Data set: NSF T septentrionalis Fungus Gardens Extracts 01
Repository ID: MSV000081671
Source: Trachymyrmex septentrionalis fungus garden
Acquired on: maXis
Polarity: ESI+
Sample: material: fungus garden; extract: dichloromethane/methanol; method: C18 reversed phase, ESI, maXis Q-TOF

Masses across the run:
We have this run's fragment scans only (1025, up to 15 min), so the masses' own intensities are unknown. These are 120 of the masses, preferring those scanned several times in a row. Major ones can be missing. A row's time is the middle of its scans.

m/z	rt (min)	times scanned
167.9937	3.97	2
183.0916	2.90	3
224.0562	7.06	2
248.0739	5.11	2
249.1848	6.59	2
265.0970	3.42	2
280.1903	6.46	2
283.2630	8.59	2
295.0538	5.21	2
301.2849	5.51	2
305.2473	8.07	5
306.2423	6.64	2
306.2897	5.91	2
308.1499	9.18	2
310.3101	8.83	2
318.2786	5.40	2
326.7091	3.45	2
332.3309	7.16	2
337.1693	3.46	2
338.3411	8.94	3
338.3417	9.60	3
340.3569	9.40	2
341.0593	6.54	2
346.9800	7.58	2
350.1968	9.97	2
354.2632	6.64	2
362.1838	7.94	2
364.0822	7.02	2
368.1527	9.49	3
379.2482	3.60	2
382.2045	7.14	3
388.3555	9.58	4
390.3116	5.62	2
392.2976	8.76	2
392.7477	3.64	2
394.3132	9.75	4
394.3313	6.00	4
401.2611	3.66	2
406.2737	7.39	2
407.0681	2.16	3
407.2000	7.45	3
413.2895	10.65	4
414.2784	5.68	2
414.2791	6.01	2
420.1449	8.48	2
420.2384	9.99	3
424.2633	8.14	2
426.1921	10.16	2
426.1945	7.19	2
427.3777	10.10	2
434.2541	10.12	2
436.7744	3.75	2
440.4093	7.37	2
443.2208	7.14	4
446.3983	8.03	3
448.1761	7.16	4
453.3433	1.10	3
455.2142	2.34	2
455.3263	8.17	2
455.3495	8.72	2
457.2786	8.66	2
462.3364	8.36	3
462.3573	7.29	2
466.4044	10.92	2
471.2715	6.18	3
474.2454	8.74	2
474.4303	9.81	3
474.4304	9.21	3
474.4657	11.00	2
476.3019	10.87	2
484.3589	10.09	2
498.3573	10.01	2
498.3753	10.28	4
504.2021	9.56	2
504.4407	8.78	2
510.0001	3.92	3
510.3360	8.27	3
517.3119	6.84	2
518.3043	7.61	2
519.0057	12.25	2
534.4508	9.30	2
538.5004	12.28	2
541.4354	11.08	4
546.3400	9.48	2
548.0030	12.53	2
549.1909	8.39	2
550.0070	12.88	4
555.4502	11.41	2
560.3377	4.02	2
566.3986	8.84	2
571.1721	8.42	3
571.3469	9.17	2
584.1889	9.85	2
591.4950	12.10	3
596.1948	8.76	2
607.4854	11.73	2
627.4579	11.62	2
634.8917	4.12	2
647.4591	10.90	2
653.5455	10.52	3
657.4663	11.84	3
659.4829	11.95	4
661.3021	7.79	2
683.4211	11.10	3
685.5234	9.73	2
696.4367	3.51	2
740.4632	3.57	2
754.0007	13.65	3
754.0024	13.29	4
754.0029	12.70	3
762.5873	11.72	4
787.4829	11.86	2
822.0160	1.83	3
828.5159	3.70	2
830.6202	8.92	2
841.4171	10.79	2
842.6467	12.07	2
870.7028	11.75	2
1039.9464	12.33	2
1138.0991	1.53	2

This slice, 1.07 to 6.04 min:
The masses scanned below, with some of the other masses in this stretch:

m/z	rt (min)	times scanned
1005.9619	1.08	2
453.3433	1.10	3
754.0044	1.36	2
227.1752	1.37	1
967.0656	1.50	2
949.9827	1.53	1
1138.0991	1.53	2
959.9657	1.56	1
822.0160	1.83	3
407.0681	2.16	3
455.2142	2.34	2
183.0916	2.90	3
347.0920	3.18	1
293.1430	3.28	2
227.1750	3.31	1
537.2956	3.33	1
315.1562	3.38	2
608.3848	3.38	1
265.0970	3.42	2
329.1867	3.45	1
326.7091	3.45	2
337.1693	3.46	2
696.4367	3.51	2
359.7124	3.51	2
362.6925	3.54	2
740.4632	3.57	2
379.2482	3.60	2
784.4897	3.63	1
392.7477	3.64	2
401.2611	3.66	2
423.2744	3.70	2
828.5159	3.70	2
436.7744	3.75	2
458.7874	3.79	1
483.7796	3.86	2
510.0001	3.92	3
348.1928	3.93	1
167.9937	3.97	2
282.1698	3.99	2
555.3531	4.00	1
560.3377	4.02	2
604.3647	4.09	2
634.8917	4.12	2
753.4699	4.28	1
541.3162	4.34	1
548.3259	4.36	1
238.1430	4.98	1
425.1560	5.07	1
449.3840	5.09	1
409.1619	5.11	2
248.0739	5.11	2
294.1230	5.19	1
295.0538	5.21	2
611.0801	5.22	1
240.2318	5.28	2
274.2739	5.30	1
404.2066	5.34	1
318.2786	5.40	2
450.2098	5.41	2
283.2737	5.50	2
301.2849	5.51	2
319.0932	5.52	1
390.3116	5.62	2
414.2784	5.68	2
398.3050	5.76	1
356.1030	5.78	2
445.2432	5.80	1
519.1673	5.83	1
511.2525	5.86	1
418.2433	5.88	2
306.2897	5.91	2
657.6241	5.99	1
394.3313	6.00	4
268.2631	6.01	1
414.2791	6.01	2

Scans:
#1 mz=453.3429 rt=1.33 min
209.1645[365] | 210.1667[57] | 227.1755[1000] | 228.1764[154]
Tentative composition C24H45N4O4+.
Peaks:
- 209.1645 = C12H21N2O+
- 227.1755 = C12H23N2O2+

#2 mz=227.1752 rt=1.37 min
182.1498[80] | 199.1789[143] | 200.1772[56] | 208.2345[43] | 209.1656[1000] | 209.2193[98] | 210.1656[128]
Tentative composition C12H23N2O2+.
Peaks:
- 209.1656 = C12H21N2O+ (loss of H2O)

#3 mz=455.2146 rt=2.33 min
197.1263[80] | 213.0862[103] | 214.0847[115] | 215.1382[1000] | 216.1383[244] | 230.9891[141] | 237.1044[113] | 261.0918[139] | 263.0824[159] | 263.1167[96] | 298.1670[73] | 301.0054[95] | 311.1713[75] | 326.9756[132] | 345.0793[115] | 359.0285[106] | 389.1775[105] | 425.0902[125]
C20H31N4O8+; most likely C20H30N4O8 as [M+H]+. No structure assigned. A better scan would help confirm this.
Peaks:
- 213.0862 = C9H13N2O4+
- 214.0847 = C11H10N4O+•
- 215.1382 = C10H19N2O3+
- 216.1383 = C14H18NO+
- 261.0918 = C18H13O2+
- 263.1167 = C17H15N2O+
- 311.1713 = C14H23N4O4+
- 389.1775 = C16H27N3O8+•
Structure candidates, most likely first:
- CC(C)C(NC(=O)C1CCCN1C(=O)C(CCC(=O)O)NC(=O)C1CCC(=O)N1)C(=O)O as [M+H]+ (in silico) 16%
- CC(C)C(NC(=O)C1CCCN1C(=O)C(CCC(=O)O)NC(=O)C(N)CCC(=O)O)C(=O)O as [M+H-H2O]+ (in silico) 3%
- other 81%

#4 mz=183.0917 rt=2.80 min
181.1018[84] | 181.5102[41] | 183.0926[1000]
The ion is C12H11N2+. A better scan would help confirm this.

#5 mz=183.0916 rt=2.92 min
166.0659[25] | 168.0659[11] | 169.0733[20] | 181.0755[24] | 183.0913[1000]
C12H11N2+; most likely C12H10N2 as [M+H]+. No structure assigned.

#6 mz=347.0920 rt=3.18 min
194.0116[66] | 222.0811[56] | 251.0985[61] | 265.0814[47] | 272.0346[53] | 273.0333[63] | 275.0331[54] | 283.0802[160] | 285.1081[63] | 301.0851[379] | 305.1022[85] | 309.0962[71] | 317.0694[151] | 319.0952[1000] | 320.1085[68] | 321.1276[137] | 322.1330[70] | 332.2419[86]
Tentative composition C21H15O5+. A better scan would help confirm this.
Peaks:
- 301.0851 = C20H13O3+ (loss of CH2O2)
- 319.0952 = C20H15O4+ (loss of CO)

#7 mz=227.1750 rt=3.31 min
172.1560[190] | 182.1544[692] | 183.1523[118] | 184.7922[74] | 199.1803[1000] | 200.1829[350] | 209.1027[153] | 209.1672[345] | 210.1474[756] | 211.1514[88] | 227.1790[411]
C12H23N2O2+; most likely C12H22N2O2 as [M+H]+. No structure assigned. Likely class: Carboxylic acids and derivatives.
Peaks:
- 182.1544 = C11H20NO+ (loss of CH3NO)
- 199.1803 = C11H23N2O+ (loss of CO)
Structure candidates for C12H22N2O2 [M+H]+, most likely first:
- Cyclo(L-leucyl-leucyl), CC(C)CC1NC(=O)C(CC(C)C)NC1=O 15%
- 1,4-diazacyclotetradecane-2,3-dione, O=C1NCCCCCCCCCCNC1=O 11%
- cyclo(L-isoleucyl-isoleucyl), CCC(C)C1NC(=O)C(C(C)CC)NC1=O 4%
- Cyclo-(Leu-Ile), CCC(C)C1N=C(O)C(CC(C)C)N=C1O 3%
- other 67%

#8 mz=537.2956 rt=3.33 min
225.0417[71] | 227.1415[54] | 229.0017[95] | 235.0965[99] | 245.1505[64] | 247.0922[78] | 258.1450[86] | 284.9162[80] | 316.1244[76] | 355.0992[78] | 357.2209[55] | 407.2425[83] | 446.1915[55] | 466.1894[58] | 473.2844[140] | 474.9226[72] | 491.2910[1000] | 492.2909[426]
Tentative composition C31H41N2O6+.
Peaks:
- 235.0965 = C13H15O4+
- 245.1505 = C11H21N2O4+
- 247.0922 = C9H15N2O6+
- 357.2209 = C26H29O+
- 407.2425 = C23H35O6+
- 491.2910 = C30H39N2O4+ (loss of CH2O2)

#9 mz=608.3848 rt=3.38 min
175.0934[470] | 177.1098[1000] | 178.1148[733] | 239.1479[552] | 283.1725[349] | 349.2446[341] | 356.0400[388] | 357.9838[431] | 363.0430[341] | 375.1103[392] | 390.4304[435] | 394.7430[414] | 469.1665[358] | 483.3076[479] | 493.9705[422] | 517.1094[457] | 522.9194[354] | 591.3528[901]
Tentative composition C26H58NO14+. A better scan would help confirm this. Much of the strong signal is not assigned to this ion.

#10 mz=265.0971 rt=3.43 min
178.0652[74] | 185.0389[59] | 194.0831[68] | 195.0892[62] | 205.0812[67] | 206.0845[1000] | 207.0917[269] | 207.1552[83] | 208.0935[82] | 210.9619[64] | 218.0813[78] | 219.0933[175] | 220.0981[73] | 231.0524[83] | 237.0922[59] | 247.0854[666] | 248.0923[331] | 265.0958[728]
C16H13N2O2+; most likely C16H12N2O2 as [M+H]+. No structure assigned. A better scan would help confirm this.
Peaks:
- 178.0652 = C13H8N+ (loss of C3H5NO2)
- 206.0845 = C14H10N2+•
- 207.0917 = C14H11N2+ (loss of C2H2O2)
- 247.0854 = C16H11N2O+ (loss of H2O)
- 265.0958 = C16H13N2O2+ precursor
Structure candidates for C16H12N2O2 [M+H]+, most likely first:
- [2-(9H-pyrido[3,4-b]indol-1-yl)furan-3-yl]methanol, OCc1ccoc1-c1nccc2c1[nH]c1ccccc12 20%
- Perlolyrine, OCc1ccc(-c2nccc3c2[nH]c2ccccc23)o1 20%
- OCc1ccc(-c2nccc3[nH]c4ccccc4c23)o1 6%
- other 54%

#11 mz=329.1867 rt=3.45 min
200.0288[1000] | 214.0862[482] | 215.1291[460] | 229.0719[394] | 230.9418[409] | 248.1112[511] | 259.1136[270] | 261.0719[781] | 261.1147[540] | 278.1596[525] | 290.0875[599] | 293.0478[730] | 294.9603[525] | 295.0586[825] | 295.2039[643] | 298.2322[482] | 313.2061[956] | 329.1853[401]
Tentative composition C19H25N2O3+. A better scan would help confirm this. Much of the strong signal is not assigned to this ion.

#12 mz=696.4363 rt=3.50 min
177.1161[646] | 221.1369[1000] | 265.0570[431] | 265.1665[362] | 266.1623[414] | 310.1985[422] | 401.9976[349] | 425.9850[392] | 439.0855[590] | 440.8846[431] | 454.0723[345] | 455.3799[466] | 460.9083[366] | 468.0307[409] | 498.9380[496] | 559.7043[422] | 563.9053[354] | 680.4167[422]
Tentative composition C30H66NO16+. A better scan would help confirm this. Much of the strong signal is not assigned to this ion.

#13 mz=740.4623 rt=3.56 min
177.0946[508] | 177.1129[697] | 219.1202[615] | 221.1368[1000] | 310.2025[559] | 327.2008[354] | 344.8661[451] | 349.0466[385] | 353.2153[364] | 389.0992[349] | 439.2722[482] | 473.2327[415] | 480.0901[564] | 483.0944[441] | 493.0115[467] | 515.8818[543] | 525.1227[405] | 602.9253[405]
Tentative composition C32H70NO17+. A better scan would help confirm this. Much of the strong signal is not assigned to this ion.

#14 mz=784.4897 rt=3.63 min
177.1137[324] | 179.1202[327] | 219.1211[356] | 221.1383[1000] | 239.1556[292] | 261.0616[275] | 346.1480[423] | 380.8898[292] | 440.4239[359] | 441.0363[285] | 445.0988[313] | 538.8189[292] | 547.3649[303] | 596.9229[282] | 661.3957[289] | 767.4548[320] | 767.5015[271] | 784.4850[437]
Tentative composition C34H74NO18+. A better scan would help confirm this. Much of the strong signal is not assigned to this ion.

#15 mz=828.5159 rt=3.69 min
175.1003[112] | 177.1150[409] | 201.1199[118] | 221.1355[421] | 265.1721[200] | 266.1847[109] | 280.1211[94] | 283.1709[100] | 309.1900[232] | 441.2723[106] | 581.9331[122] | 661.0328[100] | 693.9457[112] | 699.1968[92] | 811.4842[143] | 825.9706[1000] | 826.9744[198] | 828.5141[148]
Tentative composition C36H78NO19+. A better scan would help confirm this. Much of the strong signal is not assigned to this ion.

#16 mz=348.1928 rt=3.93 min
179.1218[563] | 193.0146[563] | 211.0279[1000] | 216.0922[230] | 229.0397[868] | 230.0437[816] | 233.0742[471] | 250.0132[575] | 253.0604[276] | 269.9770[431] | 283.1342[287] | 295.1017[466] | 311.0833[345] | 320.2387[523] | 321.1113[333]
The ion is C21H27NNaO2+. Another ion of the same compound would help confirm this. Much of the strong signal is not assigned to this ion.

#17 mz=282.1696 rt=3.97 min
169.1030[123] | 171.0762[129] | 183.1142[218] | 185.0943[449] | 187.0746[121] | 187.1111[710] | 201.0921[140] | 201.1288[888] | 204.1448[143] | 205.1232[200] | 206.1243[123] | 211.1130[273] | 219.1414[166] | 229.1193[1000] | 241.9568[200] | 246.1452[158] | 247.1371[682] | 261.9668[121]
The ion is C15H24NO4+. A better scan would help confirm this. Much of the strong signal is not assigned to this ion.

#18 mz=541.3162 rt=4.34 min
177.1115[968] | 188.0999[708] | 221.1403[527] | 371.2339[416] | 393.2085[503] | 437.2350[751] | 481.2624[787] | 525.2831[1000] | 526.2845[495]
Tentative composition C30H46NaO7+. Another ion of the same compound would help confirm this.

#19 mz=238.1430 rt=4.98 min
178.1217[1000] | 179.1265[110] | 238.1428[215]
Tentative composition C13H20NO3+.
Peaks:
- 178.1217 = C11H16NO+ (loss of C2H4O2)
- 238.1428 = C13H20NO3+ precursor

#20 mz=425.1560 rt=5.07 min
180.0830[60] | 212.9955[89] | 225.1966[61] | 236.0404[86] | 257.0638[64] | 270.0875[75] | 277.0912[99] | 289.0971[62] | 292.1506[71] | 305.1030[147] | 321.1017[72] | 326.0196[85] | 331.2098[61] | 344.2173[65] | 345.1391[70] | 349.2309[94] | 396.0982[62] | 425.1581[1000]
Tentative composition C22H26NaO7+.

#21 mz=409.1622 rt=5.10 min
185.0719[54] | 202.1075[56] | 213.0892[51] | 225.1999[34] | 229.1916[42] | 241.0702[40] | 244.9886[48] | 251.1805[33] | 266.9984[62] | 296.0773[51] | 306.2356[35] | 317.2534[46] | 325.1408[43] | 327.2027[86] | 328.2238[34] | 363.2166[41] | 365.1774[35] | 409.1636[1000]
Tentative composition C22H26NaO6+. Another ion of the same compound would help confirm this.

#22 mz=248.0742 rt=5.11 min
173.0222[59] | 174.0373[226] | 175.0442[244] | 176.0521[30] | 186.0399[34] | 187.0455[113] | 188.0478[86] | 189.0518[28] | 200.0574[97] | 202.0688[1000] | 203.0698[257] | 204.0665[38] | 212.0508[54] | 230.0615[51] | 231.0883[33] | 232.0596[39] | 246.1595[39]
C13H14NO2S+; most likely C13H13NO2S as [M+H]+. No structure assigned. A better scan would help confirm this.
Peaks:
- 174.0373 = C10H8NS+ (loss of C3H6O2)
- 175.0442 = C10H9NS+•
- 187.0455 = C11H9NS+•
- 202.0688 = C12H12NS+ (loss of CH2O2)
Structure candidates for C13H13NO2S [M+H]+, most likely first:
- 2-(4-methylquinolin-2-yl)sulfanylpropanoic acid, Cc1cc(SC(C)C(=O)O)nc2ccccc12 20%
- other 80%

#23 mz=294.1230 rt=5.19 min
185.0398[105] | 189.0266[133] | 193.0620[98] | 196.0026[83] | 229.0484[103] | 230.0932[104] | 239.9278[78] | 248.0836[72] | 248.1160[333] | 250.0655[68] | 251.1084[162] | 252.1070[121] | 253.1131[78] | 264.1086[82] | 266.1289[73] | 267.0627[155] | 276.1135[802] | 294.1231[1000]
Tentative composition C17H16N3O2+.

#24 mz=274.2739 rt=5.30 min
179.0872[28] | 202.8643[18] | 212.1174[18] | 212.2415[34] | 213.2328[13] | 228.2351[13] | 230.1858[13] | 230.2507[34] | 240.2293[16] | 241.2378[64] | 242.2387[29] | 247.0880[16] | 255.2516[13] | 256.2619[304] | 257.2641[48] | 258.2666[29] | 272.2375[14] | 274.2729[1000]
The ion is C16H36NO2+. A better scan would help confirm this.

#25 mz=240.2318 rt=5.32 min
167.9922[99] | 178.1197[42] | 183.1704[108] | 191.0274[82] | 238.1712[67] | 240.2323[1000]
Tentative composition C15H30NO+. A better scan would help confirm this.

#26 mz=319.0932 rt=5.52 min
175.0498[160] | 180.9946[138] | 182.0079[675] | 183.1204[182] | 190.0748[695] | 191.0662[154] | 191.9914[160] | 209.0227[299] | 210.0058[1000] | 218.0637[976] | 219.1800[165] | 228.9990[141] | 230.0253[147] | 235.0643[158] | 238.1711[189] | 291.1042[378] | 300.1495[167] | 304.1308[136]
Tentative composition C18H16NaO4+. Another ion of the same compound would help confirm this. Much of the strong signal is not assigned to this ion.

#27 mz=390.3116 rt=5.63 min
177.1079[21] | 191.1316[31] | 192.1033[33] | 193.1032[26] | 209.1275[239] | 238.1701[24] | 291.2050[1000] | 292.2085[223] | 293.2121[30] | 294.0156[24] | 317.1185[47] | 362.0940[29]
Candidate ion formulas, none certain: C23H40N3O2+ 0.25.

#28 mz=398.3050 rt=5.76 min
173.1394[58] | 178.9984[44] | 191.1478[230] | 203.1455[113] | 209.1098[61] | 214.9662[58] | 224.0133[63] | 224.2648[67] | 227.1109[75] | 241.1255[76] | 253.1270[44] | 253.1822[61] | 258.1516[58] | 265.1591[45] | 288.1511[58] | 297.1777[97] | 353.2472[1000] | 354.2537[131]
Tentative composition C26H40NO2+. A better scan would help confirm this.
Peaks:
- 353.2472 = C24H33O2+ (loss of C2H7N)
- 354.2537 = C24H34O2+•

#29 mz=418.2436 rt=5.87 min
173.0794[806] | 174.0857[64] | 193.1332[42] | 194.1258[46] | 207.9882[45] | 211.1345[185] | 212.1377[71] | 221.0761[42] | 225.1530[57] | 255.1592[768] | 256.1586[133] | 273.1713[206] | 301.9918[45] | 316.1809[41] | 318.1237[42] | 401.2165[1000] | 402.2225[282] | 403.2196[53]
The ion is C20H36NO8+.
Peaks:
- 211.1345 = C15H17N+•
- 255.1592 = C14H23O4+
- 273.1713 = C17H23NO2+•
- 401.2165 = C20H33O8+ (loss of NH3)

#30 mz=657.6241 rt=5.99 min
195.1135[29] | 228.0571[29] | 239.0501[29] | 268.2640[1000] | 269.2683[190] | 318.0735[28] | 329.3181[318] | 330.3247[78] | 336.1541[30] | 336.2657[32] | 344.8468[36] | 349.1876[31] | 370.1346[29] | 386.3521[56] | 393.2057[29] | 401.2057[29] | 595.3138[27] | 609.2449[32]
Tentative composition C38H81N4O4+.
Peaks:
- 268.2640 = C17H34NO+

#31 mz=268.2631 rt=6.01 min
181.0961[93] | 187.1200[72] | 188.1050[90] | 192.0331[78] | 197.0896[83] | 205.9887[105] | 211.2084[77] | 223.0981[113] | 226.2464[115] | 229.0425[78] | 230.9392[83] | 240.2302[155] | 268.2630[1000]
Tentative composition C17H34NO+. May be an in-source fragment.

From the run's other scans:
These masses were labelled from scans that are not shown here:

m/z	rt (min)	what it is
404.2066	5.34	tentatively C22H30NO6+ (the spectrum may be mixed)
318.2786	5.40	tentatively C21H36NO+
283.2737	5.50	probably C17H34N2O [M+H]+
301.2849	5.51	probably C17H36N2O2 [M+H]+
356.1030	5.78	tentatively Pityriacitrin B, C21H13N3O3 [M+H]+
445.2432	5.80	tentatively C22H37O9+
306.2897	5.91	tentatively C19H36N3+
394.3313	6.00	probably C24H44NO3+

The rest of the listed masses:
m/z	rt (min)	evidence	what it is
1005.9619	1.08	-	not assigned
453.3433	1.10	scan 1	tentatively C24H45N4O4+
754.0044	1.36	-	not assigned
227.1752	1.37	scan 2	tentatively C12H23N2O2+
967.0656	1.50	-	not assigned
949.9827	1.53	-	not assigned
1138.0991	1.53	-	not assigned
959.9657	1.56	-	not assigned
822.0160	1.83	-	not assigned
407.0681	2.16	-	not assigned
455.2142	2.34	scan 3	probably C20H30N4O8 [M+H]+
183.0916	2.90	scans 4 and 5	probably C12H10N2 [M+H]+
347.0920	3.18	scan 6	tentatively C21H15O5+
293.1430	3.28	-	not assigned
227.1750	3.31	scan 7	probably C12H22N2O2 [M+H]+
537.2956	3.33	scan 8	tentatively C31H41N2O6+
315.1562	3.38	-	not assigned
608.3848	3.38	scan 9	tentatively C26H58NO14+ (the spectrum may be mixed), in a PEG-type series, so probably a contaminant
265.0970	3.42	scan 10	probably C16H12N2O2 [M+H]+
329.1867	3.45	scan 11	tentatively C19H25N2O3+ (the spectrum may be mixed)
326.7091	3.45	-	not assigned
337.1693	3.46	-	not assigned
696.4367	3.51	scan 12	tentatively C30H66NO16+ (the spectrum may be mixed), in a PEG-type series, so probably a contaminant
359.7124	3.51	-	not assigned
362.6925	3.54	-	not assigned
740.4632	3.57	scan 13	tentatively C32H70NO17+ (the spectrum may be mixed), in a PEG-type series, so probably a contaminant
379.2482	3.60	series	probably an ethoxylated polymer, in a series with steps of C2H4O
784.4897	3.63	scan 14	tentatively C34H74NO18+ (the spectrum may be mixed), in a PEG-type series, so probably a contaminant
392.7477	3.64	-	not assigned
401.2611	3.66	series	probably an ethoxylated polymer, in a series with steps of C2H4O
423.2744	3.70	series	probably an ethoxylated polymer, in a series with steps of C2H4O
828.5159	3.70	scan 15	tentatively C36H78NO19+ (the spectrum may be mixed), in a PEG-type series, so probably a contaminant
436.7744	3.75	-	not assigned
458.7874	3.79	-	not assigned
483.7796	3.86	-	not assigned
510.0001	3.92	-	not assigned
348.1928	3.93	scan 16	probably C21H27NNaO2+ (the spectrum may be mixed)
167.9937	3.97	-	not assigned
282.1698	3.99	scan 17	probably C15H24NO4+ (the spectrum may be mixed)
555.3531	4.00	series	probably an ethoxylated polymer, in a series with steps of C2H4O
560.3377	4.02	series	probably an ethoxylated polymer, in a series with steps of C2H4O
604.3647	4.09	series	probably an ethoxylated polymer, in a series with steps of C2H4O
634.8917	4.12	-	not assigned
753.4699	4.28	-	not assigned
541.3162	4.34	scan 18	tentatively C30H46NaO7+
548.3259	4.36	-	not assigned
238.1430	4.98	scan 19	tentatively C13H20NO3+
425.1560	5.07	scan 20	tentatively C22H26NaO7+
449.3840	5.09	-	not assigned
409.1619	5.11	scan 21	tentatively C22H26NaO6+
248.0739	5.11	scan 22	probably C13H13NO2S [M+H]+
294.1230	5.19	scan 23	tentatively C17H16N3O2+
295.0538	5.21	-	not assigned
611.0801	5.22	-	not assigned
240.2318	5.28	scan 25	tentatively C15H30NO+
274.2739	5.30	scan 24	probably C16H36NO2+
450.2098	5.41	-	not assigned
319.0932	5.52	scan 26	tentatively C18H16NaO4+ (the spectrum may be mixed)
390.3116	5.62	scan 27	not assigned
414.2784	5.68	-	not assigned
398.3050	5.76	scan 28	tentatively C26H40NO2+
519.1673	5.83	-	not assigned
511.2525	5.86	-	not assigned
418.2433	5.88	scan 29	C20H36NO8+
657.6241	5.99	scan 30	tentatively C38H81N4O4+
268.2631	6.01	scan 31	tentatively C17H34NO+
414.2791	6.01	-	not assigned